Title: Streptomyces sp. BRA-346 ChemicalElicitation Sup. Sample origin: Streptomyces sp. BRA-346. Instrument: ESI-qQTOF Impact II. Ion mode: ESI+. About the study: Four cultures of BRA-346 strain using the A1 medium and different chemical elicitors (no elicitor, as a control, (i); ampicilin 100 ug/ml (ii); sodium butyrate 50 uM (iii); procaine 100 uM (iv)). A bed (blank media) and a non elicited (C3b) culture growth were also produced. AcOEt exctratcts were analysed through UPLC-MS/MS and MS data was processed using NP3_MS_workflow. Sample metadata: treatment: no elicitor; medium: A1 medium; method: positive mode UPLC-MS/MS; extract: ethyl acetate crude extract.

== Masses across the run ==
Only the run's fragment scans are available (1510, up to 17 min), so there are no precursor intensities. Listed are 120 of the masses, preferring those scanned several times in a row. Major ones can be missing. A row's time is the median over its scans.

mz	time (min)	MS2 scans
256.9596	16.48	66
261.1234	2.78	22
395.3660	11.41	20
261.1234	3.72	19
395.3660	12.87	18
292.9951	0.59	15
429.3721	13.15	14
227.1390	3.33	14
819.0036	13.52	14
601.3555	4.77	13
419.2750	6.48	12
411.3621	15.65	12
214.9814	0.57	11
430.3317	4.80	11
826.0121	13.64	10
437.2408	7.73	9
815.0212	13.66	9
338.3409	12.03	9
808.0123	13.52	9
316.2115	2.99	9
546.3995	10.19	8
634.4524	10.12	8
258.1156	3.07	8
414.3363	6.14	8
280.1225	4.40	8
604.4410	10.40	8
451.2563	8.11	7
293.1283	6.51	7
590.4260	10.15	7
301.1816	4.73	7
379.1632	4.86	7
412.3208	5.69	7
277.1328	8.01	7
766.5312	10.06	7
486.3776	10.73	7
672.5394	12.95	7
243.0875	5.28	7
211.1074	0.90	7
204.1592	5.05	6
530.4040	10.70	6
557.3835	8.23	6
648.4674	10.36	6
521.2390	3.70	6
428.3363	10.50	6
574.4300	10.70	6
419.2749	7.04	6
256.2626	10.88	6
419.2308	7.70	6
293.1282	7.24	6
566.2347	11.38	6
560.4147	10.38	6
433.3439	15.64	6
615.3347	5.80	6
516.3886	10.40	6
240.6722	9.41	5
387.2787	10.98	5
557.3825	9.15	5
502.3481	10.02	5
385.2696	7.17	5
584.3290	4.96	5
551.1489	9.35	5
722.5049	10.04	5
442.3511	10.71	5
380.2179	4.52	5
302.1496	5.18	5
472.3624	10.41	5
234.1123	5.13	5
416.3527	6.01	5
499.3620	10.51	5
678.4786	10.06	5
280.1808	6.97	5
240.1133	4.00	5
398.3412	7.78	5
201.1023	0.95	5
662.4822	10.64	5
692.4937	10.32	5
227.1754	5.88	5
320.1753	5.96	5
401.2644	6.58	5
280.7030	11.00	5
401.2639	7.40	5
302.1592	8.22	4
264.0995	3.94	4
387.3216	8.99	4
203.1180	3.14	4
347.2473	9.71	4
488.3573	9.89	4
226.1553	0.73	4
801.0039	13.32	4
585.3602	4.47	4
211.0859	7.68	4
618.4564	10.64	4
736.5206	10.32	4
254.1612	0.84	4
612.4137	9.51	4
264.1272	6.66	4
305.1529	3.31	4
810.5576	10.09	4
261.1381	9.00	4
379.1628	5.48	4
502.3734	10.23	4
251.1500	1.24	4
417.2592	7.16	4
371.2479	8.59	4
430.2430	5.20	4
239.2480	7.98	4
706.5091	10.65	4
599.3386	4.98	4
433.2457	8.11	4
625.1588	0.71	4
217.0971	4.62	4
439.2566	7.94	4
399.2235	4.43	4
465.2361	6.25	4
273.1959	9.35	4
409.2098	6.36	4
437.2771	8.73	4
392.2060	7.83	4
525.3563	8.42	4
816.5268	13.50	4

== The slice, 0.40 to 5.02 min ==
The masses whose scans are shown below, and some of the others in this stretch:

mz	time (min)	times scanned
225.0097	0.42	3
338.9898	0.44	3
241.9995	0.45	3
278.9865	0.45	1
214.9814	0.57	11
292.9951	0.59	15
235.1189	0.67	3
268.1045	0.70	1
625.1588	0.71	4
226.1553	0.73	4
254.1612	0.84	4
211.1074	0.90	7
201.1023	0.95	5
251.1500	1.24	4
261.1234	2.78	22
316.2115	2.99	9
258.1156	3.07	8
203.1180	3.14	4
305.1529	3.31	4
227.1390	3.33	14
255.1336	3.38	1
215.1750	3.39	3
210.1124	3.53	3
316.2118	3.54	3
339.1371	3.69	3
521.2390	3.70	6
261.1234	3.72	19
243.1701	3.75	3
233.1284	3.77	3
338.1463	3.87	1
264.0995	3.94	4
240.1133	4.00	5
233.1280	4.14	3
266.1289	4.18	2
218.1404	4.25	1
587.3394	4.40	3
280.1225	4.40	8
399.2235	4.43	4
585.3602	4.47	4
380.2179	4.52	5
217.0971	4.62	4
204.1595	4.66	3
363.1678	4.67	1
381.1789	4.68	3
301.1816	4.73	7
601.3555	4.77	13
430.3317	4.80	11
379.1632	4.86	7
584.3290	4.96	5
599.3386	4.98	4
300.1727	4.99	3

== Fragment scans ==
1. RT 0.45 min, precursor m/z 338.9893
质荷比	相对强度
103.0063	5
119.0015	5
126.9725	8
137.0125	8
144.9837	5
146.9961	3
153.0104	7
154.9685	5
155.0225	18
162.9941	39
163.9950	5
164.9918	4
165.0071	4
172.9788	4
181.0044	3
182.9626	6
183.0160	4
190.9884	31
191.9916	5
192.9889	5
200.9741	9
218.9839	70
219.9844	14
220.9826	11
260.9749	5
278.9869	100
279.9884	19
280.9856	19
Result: Likely inorganic or metal-containing ion.

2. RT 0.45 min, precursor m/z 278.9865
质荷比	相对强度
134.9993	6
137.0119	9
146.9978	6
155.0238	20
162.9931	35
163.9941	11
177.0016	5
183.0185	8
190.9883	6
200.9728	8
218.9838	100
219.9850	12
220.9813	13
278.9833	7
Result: Likely metal adduct ion.

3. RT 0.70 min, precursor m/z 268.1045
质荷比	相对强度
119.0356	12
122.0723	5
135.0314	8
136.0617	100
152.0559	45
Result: Likely Adenosine, Nc1ncnc2c1ncn2C1OC(CO)C(O)C1O or a close isomer (C10H13N5O4, [M+H]+).
Peak formulas, by exact mass:
- 119.0356 C5H3N4+
- 136.0617 C5H6N5+
- 152.0559 C5H6N5O+
Ranked candidates for C10H13N5O4 [M+H]+:
- Adenosine, Nc1ncnc2c1ncn2C1OC(CO)C(O)C1O: 0.41
- something else: 0.59

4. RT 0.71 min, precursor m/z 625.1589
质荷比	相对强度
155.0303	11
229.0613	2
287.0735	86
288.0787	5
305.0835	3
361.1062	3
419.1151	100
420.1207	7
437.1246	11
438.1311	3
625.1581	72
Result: C22H34NaO19+; most likely C22H34O19 as [M+Na]+. No structure assigned.
Peak formulas, by exact mass:
- 287.0735 C10H16NaO8+
- 419.1151 C15H24NaO12+
- 625.1581 precursor
Ranked candidates for C22H34O19 [M+Na]+:
- Ribocitrin, O=C(O)CCC(CC(=O)O)(OC1OC(CO)C(OC2OC(CO)C(O)C2OC2OC(CO)C(O)C2O)C1O)C(=O)O: 0.46
- O=C(O)CCC(CC(=O)O)(OC1OC(CO)C(OC2OC(CO)C(O)C2O)C1OC1OC(CO)C(O)C1O)C(=O)O: 0.18
- something else: 0.36

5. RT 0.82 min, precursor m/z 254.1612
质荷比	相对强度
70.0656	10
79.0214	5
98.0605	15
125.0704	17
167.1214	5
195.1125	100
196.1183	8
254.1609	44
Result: Tentatively Verpacamide A, NC(N)=NCCCC1NC(=O)C2CCCN2C1=O or a related isomer (C11H19N5O2, [M+H]+). Likely class: Carboxylic acids and derivatives.
Peak formulas, by exact mass:
- 70.0656 C4H8N+
- 98.0605 C5H8NO+
- 125.0704 C6H9N2O+
- 195.1125 C10H15N2O2+
- 254.1609 precursor

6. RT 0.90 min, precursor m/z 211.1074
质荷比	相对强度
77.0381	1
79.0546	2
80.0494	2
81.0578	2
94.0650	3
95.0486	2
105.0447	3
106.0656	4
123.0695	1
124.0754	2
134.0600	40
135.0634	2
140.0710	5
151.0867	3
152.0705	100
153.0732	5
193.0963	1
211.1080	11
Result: [M+H]+ of C10H14N2O3; best candidate, uncertain: CC(=O)NCc1c(CO)cnc(C)c1O.
Peak formulas, by exact mass:
- 106.0656 C7H8N+
- 134.0600 C8H8NO+
- 140.0710 C7H10NO2+
- 152.0705 C8H10NO2+
- 211.1080 precursor
Ranked candidates for C10H14N2O3 [M+H]+:
- CC(=O)NCc1c(CO)cnc(C)c1O: 0.64
- CC(=O)NCc1c(C)cc(C)n(O)c1=O: 0.04
- CC(=O)OCc1cnc(C)c(O)c1CN: 0.04
- something else: 0.28

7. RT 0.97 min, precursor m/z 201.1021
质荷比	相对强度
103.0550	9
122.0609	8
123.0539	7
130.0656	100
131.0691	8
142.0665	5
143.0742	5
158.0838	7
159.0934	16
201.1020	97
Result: Ion formula probably C12H13N2O+. This spectrum alone may not be enough to confirm it.
Peak formulas, by exact mass:
- 103.0550 C8H7+
- 122.0609 C7H8NO+
- 130.0656 C9H8N+
- 201.1020 precursor
Ranked candidates for C12H12N2O [M+H]+:
- N-(quinolin-4-ylmethyl)acetamide, CC(=O)NCc1ccnc2ccccc12: 0.47
- something else: 0.53

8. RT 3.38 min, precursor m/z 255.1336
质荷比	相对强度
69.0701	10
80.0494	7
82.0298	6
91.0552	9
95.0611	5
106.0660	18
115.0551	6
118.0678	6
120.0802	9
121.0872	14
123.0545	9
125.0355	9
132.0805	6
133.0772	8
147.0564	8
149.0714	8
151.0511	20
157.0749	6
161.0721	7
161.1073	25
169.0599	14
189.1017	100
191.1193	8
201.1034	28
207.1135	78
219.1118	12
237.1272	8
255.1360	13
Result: Precursor loses 2 H2O to 219.1118. Fragments with one fitting formula: 161.1073 C10H13N2+, 132.0805 C9H10N+, 80.0494 C5H6N+, 69.0701 C5H9+. Ranked ion formulas (unconfirmed): C12H19N2O4+, score 0.22. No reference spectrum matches.

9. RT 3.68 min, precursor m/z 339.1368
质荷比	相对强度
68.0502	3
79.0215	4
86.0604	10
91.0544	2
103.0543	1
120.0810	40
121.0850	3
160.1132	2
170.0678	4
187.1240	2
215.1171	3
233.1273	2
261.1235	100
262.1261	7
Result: Ranked ion formulas (unconfirmed): C16H23N2O4S+, score 0.80. Top candidate: [M+H]+ of C16H22N2O4S. Assuming C16H23N2O4S+: fragments: 261.1235 C14H17N2O3+, 120.0810 C8H10N+, 86.0604 C4H8NO+. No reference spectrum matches.

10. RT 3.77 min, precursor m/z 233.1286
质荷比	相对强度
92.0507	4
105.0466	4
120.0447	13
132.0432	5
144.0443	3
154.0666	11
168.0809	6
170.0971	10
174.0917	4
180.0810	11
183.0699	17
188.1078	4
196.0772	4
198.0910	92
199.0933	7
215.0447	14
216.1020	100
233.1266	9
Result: C13H17N2O2+; most likely C13H16N2O2 as [M+H]+. No structure assigned.
Peak formulas, by exact mass:
- 120.0447 C7H6NO+
- 168.0809 C12H10N+
- 170.0971 C12H12N+
- 180.0810 C13H10N+
- 198.0910 C13H12NO+
- 216.1020 C13H14NO2+
- 233.1266 precursor

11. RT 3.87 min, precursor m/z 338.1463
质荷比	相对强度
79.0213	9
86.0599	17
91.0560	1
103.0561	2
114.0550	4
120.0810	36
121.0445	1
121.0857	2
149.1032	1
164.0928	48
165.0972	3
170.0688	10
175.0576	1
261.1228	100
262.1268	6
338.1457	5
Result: Fragments with one fitting formula: 164.0928 C7H10N5+, 120.0810 C8H10N+, 86.0599 C4H8NO+. Often a marker: 120.0810 (phenylalanine immonium); isomers are possible. Ranked ion formulas (unconfirmed): C14H20N5O5+, score 0.14. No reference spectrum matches.

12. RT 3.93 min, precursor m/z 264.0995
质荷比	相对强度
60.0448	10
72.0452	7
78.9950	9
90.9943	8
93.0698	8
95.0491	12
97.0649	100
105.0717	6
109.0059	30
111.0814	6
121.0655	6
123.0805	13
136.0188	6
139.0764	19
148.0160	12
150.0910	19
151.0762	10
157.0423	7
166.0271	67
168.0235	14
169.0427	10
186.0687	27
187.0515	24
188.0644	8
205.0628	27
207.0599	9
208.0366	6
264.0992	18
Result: Precursor loses C2H8NO4P to 123.0805. Fragments with one fitting formula: 150.0910 C9H12NO+, 123.0805 C8H11O+, 97.0649 C6H9O+, 95.0491 C6H7O+, 93.0698 C7H9+, 60.0448 C2H6NO+. No formula scored well. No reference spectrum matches.

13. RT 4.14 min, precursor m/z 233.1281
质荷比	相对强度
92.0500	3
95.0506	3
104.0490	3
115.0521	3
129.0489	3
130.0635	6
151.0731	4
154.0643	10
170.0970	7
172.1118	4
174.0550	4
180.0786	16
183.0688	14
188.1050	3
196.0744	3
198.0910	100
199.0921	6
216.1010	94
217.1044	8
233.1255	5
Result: C13H17N2O2+; most likely C13H16N2O2 as [M+H]+. No structure assigned.
Peak formulas, by exact mass:
- 154.0643 C11H8N+
- 170.0970 C12H12N+
- 183.0688 C12H9NO+•
- 198.0910 C13H12NO+
- 216.1010 C13H14NO2+

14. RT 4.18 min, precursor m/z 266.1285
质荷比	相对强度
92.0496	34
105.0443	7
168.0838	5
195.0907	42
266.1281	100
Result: Ion formula probably C16H16N3O+. This spectrum alone may not be enough to confirm it.
Peak formulas, by exact mass:
- 92.0496 C6H6N+
- 105.0443 C6H5N2+
- 195.0907 C13H11N2+
- 266.1281 precursor

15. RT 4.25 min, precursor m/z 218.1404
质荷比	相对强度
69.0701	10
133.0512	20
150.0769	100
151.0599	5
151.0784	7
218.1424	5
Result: C11H16N5+; most likely C11H15N5 as [M+H]+. No structure assigned.
Peak formulas, by exact mass:
- 69.0701 C5H9+
- 133.0512 C6H5N4+
- 150.0769 C6H8N5+
- 218.1424 precursor

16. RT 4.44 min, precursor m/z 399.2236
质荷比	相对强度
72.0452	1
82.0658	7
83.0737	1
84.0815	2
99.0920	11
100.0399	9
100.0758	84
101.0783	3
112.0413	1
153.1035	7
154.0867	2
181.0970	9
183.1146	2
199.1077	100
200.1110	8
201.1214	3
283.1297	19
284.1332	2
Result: Fragments with one fitting formula: 100.0758 C5H10NO+, 99.0920 C5H11N2+. Ranked ion formulas (unconfirmed): C18H31N4O6+, score 0.25. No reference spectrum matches.

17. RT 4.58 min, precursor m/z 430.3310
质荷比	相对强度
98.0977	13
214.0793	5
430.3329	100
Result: The ion is C27H44NO3+. A better scan would help confirm this.

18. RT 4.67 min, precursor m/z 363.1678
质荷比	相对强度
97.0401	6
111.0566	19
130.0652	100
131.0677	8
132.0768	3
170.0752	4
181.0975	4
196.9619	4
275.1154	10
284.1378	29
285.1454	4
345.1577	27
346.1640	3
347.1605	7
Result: Precursor loses H2O to 345.1577. Fragments with one fitting formula: 130.0652 C9H8N+, 97.0401 C4H5N2O+. Often a marker: 130.0652 (indole methylene); isomers are possible. No formula scored well. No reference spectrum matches.

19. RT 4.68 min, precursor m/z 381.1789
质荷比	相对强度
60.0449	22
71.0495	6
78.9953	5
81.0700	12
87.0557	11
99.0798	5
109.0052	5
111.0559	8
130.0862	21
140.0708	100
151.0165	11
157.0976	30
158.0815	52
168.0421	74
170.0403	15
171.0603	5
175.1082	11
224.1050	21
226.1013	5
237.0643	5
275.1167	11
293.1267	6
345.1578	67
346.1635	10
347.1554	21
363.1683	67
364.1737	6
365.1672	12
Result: Precursor loses H2O to 363.1683, 2 H2O to 345.1578. Fragments with one fitting formula: 158.0815 C7H12NO3+, 157.0976 C7H13N2O2+, 140.0708 C7H10NO2+, 130.0862 C6H12NO2+, 87.0557 C3H7N2O+, 81.0700 C6H9+, 71.0495 C4H7O+, 60.0449 C2H6NO+. No formula scored well. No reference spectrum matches.

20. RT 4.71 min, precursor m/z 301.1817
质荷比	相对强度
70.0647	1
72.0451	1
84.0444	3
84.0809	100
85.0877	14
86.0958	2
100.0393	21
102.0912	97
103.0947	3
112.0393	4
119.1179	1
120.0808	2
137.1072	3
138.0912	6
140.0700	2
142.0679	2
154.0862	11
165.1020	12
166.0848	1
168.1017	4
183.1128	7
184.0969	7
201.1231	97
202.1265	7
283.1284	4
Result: Fragments with one fitting formula: 100.0393 C4H6NO2+, 84.0809 C5H10N+. Often a marker: 84.0809 (lysine or pipecolate immonium); isomers are possible. No formula scored well. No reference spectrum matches.

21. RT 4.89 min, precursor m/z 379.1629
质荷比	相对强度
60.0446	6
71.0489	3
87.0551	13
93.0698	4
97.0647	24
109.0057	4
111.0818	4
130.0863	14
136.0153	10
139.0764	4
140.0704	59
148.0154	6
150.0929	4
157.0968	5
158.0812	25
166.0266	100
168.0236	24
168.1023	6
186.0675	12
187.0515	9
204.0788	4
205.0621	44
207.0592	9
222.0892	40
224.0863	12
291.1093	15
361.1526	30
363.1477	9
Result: Precursor loses H2O to 361.1526. Fragments with one fitting formula: 168.1023 C9H14NO2+, 158.0812 C7H12NO3+, 157.0968 C7H13N2O2+, 140.0704 C7H10NO2+, 130.0863 C6H12NO2+, 97.0647 C6H9O+, 87.0551 C3H7N2O+, 60.0446 C2H6NO+. No formula scored well. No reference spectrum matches.

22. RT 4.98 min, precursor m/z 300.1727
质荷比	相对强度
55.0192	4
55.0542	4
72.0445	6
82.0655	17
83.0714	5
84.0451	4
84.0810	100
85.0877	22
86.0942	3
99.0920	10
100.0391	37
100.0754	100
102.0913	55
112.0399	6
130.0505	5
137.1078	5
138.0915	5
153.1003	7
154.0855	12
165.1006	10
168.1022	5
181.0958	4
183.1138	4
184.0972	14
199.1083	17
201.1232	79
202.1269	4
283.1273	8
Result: Fragments with one fitting formula: 168.1022 C9H14NO2+, 138.0915 C8H12NO+, 102.0913 C5H12NO+, 100.0754 C5H10NO+, 100.0391 C4H6NO2+, 99.0920 C5H11N2+, 84.0810 C5H10N+, 82.0655 C5H8N+, 72.0445 C3H6NO+. Often a marker: 84.0810 (lysine or pipecolate immonium); isomers are possible. No formula scored well. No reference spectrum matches.

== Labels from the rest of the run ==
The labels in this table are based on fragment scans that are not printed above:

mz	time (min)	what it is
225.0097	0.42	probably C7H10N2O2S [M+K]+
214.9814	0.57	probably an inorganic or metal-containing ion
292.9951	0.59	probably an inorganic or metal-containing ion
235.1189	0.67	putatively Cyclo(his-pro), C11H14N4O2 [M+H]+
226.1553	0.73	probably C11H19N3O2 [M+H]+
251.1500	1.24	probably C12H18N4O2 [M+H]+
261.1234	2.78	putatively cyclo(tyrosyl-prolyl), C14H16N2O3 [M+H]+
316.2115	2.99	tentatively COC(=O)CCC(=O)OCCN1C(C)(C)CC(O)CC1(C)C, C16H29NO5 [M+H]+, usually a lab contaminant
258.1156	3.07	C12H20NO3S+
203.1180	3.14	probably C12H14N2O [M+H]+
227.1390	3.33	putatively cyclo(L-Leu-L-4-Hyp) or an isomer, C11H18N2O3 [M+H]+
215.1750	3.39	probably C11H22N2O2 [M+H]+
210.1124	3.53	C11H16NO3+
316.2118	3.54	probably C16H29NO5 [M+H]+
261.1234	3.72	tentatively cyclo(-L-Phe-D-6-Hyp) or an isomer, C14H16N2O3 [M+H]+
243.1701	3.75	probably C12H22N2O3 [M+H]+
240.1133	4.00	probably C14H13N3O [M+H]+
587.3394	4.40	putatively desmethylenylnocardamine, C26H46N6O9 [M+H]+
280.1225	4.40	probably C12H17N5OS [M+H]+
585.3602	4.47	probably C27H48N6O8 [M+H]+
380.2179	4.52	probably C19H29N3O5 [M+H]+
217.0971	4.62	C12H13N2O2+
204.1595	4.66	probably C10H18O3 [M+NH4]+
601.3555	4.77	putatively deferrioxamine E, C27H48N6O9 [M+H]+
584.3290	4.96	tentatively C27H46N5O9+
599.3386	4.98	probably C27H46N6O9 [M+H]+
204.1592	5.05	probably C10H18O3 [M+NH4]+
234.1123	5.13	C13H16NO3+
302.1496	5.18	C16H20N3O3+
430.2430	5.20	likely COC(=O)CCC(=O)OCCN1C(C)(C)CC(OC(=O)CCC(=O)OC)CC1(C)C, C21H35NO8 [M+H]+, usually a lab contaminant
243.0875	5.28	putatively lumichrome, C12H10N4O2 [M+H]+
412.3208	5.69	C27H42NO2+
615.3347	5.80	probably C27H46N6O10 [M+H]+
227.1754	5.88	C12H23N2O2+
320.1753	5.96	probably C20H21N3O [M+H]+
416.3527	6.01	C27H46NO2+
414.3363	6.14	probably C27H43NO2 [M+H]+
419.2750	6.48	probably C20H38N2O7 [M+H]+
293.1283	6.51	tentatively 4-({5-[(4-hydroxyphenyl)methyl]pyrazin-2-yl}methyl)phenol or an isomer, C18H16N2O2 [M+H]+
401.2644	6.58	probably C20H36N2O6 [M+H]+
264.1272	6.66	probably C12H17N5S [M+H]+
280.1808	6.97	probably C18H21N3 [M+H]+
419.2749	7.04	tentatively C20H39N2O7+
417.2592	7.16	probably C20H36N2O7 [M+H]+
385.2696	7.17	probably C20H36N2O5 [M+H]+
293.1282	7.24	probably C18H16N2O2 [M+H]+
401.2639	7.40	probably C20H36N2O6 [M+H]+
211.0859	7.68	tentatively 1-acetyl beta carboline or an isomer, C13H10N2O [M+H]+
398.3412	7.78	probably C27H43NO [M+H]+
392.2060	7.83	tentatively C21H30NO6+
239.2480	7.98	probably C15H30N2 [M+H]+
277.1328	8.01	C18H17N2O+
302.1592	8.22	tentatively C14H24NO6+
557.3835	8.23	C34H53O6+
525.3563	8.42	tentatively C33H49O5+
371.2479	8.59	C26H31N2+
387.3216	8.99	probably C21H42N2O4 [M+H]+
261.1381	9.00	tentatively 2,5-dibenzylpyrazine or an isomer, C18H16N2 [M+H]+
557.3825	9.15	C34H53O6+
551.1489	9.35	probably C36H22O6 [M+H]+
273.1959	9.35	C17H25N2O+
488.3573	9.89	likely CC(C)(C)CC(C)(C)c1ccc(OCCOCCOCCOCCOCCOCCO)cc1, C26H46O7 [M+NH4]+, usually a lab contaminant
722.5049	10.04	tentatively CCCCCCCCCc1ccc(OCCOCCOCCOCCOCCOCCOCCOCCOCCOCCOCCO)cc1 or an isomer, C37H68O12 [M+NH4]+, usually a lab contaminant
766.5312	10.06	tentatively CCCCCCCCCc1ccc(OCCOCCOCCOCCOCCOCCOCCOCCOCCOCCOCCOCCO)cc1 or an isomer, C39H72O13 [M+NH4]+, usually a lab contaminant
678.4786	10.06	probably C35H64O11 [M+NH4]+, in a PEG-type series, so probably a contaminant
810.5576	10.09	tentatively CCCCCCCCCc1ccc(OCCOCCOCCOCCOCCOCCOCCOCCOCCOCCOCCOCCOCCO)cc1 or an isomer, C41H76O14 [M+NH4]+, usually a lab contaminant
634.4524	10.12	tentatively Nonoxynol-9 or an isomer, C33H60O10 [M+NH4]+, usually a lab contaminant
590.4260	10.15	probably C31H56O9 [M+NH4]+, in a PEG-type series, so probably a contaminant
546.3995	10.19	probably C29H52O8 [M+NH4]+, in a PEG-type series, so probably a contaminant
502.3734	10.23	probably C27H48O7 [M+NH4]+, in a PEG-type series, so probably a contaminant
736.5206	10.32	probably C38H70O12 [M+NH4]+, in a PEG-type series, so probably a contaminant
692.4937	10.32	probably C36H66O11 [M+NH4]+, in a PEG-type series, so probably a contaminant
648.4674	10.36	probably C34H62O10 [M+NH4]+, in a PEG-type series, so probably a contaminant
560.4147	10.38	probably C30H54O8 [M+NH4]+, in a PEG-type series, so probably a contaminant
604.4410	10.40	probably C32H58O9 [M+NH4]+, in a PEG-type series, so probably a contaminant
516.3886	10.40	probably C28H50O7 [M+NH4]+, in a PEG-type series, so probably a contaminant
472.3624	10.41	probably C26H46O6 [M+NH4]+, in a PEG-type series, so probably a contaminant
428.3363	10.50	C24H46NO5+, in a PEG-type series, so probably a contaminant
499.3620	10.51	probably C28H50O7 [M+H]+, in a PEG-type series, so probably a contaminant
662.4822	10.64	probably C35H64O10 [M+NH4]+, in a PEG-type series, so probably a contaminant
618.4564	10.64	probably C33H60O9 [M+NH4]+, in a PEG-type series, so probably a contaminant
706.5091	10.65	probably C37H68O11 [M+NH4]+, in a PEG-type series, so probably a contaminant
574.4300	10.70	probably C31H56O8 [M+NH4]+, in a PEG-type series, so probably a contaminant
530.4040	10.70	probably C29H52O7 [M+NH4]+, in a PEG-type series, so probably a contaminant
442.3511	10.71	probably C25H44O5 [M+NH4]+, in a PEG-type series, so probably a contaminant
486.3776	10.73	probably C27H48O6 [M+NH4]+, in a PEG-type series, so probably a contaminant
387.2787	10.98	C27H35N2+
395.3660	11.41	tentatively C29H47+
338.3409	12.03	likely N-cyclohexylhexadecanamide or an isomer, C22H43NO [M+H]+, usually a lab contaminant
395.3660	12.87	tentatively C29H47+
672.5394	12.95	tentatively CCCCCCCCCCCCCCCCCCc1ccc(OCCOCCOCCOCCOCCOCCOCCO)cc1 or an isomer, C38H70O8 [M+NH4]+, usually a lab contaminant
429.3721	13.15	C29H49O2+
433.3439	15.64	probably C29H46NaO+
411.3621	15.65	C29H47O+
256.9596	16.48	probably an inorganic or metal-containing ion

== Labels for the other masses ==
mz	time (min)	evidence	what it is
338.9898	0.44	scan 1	probably an inorganic or metal-containing ion
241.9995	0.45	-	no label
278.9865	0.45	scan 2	probably a metal adduct ion
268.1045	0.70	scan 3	likely Adenosine or an isomer, C10H13N5O4 [M+H]+
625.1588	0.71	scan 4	probably C22H34O19 [M+Na]+
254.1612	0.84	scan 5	tentatively Verpacamide A or an isomer, C11H19N5O2 [M+H]+
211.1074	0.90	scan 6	tentatively CC(=O)NCc1c(CO)cnc(C)c1O, C10H14N2O3 [M+H]+
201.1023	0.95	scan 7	tentatively C12H13N2O+
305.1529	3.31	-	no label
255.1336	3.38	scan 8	no label
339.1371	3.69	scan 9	no label
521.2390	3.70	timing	probably [2M+H]+ of the molecule that gives 261.1234 (tentatively cyclo(-L-Phe-D-6-Hyp) or an isomer)
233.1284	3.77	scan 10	probably C13H16N2O2 [M+H]+
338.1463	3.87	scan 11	no label
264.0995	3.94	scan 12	no label
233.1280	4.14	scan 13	probably C13H16N2O2 [M+H]+
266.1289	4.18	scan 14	tentatively C16H16N3O+
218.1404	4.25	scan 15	probably C11H15N5 [M+H]+
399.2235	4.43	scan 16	no label
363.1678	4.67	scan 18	no label
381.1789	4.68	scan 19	no label
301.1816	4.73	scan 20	no label
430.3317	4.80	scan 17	probably C27H44NO3+
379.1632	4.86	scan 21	no label
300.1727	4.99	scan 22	no label
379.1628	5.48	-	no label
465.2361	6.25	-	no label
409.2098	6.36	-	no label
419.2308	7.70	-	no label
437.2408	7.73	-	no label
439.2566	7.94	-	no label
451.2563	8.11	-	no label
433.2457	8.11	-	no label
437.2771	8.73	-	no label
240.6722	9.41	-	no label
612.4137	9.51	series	likely an ethoxylated polymer, in a series with steps of C2H4O
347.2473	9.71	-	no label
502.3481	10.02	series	likely an ethoxylated polymer, in a series with steps of C2H4O
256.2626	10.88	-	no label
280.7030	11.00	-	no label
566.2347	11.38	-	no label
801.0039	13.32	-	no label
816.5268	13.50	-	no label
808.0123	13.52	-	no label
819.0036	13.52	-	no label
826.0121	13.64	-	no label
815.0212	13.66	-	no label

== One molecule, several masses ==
- At 3.72 min, 2 masses probably come from one molecule, tentatively cyclo(-L-Phe-D-6-Hyp) or an isomer (C14H16N2O3): 261.1234 [M+H]+ and 521.2390 [2M+H]+.